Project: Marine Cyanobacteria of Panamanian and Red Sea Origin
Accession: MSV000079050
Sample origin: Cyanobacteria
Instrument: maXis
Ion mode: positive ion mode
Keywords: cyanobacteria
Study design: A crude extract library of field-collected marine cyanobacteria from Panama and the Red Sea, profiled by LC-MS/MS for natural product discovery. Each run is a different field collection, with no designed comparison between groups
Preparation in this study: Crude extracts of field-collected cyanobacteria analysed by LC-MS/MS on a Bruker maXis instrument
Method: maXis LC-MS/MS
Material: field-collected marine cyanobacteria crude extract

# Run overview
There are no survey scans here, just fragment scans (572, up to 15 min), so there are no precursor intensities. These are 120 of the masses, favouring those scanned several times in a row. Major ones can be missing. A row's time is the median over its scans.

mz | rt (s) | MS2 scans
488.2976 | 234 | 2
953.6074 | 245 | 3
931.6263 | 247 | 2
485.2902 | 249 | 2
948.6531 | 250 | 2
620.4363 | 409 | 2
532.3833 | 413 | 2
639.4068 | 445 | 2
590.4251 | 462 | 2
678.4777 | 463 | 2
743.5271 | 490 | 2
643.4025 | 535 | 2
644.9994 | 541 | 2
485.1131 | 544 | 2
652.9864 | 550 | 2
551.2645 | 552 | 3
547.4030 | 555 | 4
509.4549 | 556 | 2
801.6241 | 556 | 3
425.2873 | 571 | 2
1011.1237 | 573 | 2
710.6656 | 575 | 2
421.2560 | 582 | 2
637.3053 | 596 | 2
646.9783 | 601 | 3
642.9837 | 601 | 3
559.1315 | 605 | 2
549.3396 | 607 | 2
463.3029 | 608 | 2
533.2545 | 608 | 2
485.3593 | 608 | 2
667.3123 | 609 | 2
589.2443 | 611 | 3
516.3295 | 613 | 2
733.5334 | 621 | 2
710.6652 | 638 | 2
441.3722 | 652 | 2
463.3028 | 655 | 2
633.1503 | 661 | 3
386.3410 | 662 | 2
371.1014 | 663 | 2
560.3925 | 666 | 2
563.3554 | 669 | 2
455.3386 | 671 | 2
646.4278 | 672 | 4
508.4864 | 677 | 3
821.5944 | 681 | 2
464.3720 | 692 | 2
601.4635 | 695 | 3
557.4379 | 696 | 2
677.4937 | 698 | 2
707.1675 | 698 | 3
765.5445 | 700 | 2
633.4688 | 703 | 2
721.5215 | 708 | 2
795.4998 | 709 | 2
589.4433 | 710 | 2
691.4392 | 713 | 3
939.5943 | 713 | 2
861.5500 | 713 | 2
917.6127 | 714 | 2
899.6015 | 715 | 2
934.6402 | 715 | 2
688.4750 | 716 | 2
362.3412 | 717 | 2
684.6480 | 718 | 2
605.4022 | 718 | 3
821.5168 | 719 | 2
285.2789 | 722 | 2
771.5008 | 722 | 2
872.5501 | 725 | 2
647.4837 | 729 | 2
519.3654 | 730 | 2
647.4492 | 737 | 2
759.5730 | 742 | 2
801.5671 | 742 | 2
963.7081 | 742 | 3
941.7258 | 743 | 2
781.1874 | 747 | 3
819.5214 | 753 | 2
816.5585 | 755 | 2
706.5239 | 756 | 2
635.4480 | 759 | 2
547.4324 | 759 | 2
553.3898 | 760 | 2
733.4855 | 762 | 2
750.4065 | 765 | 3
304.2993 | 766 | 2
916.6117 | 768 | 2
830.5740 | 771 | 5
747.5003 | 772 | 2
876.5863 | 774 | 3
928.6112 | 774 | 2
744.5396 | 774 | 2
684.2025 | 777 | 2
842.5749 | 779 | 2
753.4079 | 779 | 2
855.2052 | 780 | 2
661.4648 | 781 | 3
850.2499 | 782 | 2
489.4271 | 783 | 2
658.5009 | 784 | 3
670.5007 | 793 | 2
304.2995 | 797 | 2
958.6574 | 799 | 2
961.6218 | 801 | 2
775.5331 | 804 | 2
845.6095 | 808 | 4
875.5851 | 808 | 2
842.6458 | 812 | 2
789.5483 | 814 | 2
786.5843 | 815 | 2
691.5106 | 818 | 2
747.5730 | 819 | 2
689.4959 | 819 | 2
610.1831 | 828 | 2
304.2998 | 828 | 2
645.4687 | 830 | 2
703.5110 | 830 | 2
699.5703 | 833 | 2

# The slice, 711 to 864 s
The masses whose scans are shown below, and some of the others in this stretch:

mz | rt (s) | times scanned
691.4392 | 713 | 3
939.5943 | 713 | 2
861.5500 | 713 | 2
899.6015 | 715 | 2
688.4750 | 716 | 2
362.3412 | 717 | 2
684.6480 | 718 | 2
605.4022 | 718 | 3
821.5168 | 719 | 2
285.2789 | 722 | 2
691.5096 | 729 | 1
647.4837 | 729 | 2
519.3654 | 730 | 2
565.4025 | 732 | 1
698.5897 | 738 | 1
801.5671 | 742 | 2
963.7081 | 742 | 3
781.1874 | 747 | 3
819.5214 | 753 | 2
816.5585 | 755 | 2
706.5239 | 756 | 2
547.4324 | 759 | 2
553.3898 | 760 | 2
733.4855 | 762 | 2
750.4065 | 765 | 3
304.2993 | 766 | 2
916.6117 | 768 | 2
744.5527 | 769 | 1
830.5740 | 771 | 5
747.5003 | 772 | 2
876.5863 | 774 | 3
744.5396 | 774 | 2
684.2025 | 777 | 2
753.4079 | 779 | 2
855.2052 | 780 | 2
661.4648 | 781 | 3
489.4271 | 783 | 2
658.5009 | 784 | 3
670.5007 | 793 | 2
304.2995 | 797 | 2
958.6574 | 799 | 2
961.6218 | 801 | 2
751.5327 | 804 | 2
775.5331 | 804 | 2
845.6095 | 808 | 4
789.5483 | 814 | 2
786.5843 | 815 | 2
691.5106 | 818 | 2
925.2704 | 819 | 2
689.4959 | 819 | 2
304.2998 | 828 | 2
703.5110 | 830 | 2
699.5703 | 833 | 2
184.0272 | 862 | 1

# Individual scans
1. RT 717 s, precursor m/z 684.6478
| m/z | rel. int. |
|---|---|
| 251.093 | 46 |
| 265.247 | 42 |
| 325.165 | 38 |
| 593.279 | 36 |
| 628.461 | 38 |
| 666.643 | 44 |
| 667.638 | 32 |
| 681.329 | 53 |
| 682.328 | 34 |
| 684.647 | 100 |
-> Tentative composition C42H86NO5+.

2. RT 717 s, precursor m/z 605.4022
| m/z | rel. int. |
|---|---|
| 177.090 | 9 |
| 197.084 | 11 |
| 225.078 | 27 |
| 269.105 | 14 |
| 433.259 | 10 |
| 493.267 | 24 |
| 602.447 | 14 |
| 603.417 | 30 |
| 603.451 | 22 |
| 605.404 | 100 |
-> Tentative composition C33H58NaO8+. This scan alone may not settle the call.

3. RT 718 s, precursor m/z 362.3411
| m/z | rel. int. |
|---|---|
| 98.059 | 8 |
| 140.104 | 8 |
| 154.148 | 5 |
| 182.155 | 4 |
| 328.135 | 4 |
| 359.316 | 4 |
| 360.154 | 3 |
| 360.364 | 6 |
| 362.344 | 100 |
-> Tentatively the lipid FA 20:2 amide of pyrrolidine (C24H43NO, [M+H]+).

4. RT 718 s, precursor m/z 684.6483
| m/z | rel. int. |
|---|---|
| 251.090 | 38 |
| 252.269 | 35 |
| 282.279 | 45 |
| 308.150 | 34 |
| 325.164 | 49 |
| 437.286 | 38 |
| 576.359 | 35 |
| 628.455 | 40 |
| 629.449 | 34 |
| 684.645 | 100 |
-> Tentative composition C42H86NO5+. This scan alone may not settle the call.

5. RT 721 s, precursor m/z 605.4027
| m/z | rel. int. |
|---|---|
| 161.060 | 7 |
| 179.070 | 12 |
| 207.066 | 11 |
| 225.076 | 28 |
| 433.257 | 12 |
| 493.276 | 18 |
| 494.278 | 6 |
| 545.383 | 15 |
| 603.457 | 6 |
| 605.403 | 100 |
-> Tentative composition C33H58NaO8+. Confidence 0.67.
Assigned peaks:
- 605.403 precursor
- 493.276 C25H42NaO8+ (loss of C8H16)
- 433.257 C23H38NaO6+ (loss of C10H20O2)
- 225.076 C11H13O5+
- 207.066 C11H11O4+
- 179.070 C10H11O3+
- 161.060 C10H9O2+

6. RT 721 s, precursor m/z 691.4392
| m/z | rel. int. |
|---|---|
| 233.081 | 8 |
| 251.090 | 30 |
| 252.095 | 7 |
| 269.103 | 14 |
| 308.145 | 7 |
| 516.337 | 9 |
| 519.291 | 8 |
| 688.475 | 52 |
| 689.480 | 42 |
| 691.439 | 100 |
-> Tentative composition C37H64NaO10+.

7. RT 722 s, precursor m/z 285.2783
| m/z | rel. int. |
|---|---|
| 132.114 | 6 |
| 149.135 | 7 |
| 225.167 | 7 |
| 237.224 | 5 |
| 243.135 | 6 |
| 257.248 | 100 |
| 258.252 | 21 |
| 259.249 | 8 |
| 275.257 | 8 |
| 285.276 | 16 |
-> Likely ethyl hexadecanoate, CCCCCCCCCCCCCCCC(=O)OCC or a close isomer (C18H36O2, [M+H]+). Confidence 0.72. Likely class: Fatty Acyls.
Assigned peaks:
- 285.276 precursor
- 257.248 C16H33O2+ (loss of C2H4)
- 237.224 C16H29O+

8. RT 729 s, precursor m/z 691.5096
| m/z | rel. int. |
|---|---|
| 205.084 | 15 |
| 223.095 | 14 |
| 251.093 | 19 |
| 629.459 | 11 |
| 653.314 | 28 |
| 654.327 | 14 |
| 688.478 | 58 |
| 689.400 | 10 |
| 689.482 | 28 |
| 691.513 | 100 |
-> Tentative composition C39H72NaO8+. Another ion of the same compound would help confirm this.

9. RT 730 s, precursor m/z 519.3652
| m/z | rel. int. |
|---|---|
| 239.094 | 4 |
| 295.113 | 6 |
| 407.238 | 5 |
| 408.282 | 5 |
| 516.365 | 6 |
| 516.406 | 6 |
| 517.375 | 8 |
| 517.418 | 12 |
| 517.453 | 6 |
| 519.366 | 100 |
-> Tentative composition C29H52NaO6+. This scan alone may not settle the call.

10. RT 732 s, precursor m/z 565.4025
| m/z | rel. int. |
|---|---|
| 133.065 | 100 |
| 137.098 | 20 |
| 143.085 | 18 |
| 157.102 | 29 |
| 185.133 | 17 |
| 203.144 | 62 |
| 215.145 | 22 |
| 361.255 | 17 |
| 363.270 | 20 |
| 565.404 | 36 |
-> Tentatively Canthaxanthin (Euglenanone), CC(C=CC=C(C)C=CC1=C(C)C(=O)CCC1(C)C)=CC=CC=C(C)C=CC=C(C)C=CC1=C(C)C(=O)CCC1(C)C (C40H52O2, [M+H]+). Confidence 0.56.
Assigned peaks:
- 565.404 precursor
- 363.270 C26H35O+
- 361.255 C26H33O+
- 215.145 C15H19O+
- 203.144 C14H19O+
- 185.133 C14H17+
- 157.102 C12H13+
- 143.085 C11H11+
- 133.065 C9H9O+

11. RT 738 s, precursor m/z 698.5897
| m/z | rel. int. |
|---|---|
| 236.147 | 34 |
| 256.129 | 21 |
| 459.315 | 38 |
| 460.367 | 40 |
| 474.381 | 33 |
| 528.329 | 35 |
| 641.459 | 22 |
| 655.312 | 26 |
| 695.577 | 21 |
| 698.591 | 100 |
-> Tentative composition C41H80NO7+. This scan alone may not settle the call.

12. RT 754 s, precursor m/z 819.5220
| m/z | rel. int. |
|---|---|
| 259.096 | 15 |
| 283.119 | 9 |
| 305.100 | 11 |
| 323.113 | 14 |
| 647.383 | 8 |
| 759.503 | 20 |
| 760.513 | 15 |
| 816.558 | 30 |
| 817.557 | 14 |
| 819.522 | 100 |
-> Likely formula C44H76O12 ([M+Na]+, ion C44H76NaO12+). This scan alone may not settle the call. Confidence 0.71.
Assigned peaks:
- 819.522 precursor
- 759.503 C42H72NaO10+ (loss of C2H4O2)
- 647.383 C34H56NaO10+ (loss of C10H20O2)
- 283.119 C14H19O6+

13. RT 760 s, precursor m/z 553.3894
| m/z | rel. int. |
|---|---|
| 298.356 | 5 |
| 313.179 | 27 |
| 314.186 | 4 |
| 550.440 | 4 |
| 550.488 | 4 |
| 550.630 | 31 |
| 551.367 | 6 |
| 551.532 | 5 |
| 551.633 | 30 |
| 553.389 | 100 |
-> Tentative composition C30H58NaO5S+. This scan alone may not settle the call.

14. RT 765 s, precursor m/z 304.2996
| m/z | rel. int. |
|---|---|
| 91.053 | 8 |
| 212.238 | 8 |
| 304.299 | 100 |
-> [M]+ of C21H38N: Benzododecinium, CCCCCCCCCCCC[N+](C)(C)Cc1ccccc1, or an isomer much like it. Confidence 0.97. Likely class: Benzene and substituted derivatives.
Assigned peaks:
- 304.299 precursor
- 212.238 C14H30N+ (loss of C7H8)
- 91.053 C7H7+

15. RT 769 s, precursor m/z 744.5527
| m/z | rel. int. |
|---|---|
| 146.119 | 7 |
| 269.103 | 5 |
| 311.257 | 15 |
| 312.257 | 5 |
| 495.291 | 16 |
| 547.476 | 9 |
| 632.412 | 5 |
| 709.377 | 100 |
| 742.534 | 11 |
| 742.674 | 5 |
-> Tentative composition C41H79NO8P+. Some main peaks are unassigned, so the spectrum may be mixed.

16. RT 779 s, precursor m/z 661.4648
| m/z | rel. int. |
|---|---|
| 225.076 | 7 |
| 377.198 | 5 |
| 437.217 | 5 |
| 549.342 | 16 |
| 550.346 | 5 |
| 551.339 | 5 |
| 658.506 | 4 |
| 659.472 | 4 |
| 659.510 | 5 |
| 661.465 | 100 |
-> Tentative composition C37H66NaO8+. Confidence 0.57.
Assigned peaks:
- 661.465 precursor
- 549.342 C29H50NaO8+ (loss of C8H16)
- 437.217 C21H34NaO8+
- 377.198 C19H30NaO6+

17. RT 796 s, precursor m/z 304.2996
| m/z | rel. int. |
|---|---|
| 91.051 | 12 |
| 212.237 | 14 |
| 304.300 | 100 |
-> [M]+ of C21H38N: Benzododecinium, CCCCCCCCCCCC[N+](C)(C)Cc1ccccc1, or an isomer much like it. Confidence 0.96. Likely class: Benzene and substituted derivatives.
Assigned peaks:
- 304.300 precursor
- 212.237 C14H30N+ (loss of C7H8)
Chance of each structure for C21H38N [M]+:
- Benzododecinium, CCCCCCCCCCCC[N+](C)(C)Cc1ccccc1 0.49
- something else 0.51

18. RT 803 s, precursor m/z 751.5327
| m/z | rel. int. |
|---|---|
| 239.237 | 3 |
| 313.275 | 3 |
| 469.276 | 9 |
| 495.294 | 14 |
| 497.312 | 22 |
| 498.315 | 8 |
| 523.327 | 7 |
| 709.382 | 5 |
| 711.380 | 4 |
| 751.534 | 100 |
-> Tentative composition C41H77NaO8P+. Another ion of the same compound would help confirm this.

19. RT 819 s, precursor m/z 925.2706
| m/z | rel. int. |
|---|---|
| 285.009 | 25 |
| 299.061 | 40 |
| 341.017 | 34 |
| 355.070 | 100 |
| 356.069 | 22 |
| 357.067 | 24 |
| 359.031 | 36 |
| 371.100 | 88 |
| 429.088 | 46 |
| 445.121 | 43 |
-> Reads as siloxane background ion. Confidence 0.95.

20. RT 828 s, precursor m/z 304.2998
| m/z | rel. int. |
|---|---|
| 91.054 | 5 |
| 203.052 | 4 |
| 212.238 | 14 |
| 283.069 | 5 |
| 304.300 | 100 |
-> The ion is C21H38N+. Confidence 1.00. Likely class: Benzene and substituted derivatives.
Assigned peaks:
- 304.300 precursor
- 212.238 C14H30N+ (loss of C7H8)
- 91.054 C7H7+

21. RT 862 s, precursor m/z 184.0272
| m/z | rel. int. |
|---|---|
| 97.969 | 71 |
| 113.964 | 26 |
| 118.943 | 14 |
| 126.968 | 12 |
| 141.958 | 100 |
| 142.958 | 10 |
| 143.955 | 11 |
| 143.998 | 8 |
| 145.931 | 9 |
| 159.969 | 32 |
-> Reads as inorganic or metal-containing ion. Confidence 0.80.

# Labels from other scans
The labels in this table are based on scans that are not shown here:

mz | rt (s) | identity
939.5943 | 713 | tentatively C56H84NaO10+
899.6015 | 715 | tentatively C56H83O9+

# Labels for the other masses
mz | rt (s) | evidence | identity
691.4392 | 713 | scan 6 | tentatively C37H64NaO10+
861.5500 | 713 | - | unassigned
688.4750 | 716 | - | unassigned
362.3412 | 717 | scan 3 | tentatively FA 20:2 amide of pyrrolidine, C24H43NO [M+H]+
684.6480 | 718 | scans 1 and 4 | tentatively C42H86NO5+
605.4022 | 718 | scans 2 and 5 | tentatively C33H58NaO8+
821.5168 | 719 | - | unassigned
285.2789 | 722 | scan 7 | likely ethyl hexadecanoate or an isomer, C18H36O2 [M+H]+
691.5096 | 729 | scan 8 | tentatively C39H72NaO8+
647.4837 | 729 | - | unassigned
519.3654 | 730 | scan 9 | tentatively C29H52NaO6+
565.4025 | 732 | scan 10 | tentatively Canthaxanthin (Euglenanone), C40H52O2 [M+H]+
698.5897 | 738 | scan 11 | tentatively C41H80NO7+
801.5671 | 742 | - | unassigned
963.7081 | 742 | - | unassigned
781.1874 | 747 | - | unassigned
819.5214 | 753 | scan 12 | probably C44H76O12 [M+Na]+
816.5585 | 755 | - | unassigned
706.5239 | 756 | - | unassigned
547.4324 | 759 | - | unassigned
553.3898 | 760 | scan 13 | tentatively C30H58NaO5S+
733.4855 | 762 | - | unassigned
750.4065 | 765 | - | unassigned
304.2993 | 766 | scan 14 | Benzododecinium or an isomer, C21H38N [M]+, usually a lab contaminant
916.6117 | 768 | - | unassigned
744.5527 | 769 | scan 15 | tentatively C41H79NO8P+ (the spectrum may be mixed)
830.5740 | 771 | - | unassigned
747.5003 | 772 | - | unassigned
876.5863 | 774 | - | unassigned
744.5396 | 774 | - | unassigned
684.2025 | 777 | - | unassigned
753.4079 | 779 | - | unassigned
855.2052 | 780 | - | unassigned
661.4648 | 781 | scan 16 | tentatively C37H66NaO8+
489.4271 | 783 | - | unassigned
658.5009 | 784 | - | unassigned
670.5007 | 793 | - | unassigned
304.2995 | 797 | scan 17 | Benzododecinium or an isomer, C21H38N [M]+, usually a lab contaminant
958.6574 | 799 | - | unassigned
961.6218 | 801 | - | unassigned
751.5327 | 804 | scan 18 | tentatively C41H77NaO8P+
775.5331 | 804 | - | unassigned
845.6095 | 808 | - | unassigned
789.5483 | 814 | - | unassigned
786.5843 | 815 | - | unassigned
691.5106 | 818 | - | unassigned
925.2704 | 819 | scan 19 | probably a siloxane background ion
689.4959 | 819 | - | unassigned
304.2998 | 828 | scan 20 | C21H38N+
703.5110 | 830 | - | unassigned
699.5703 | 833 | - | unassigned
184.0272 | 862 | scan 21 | probably an inorganic or metal-containing ion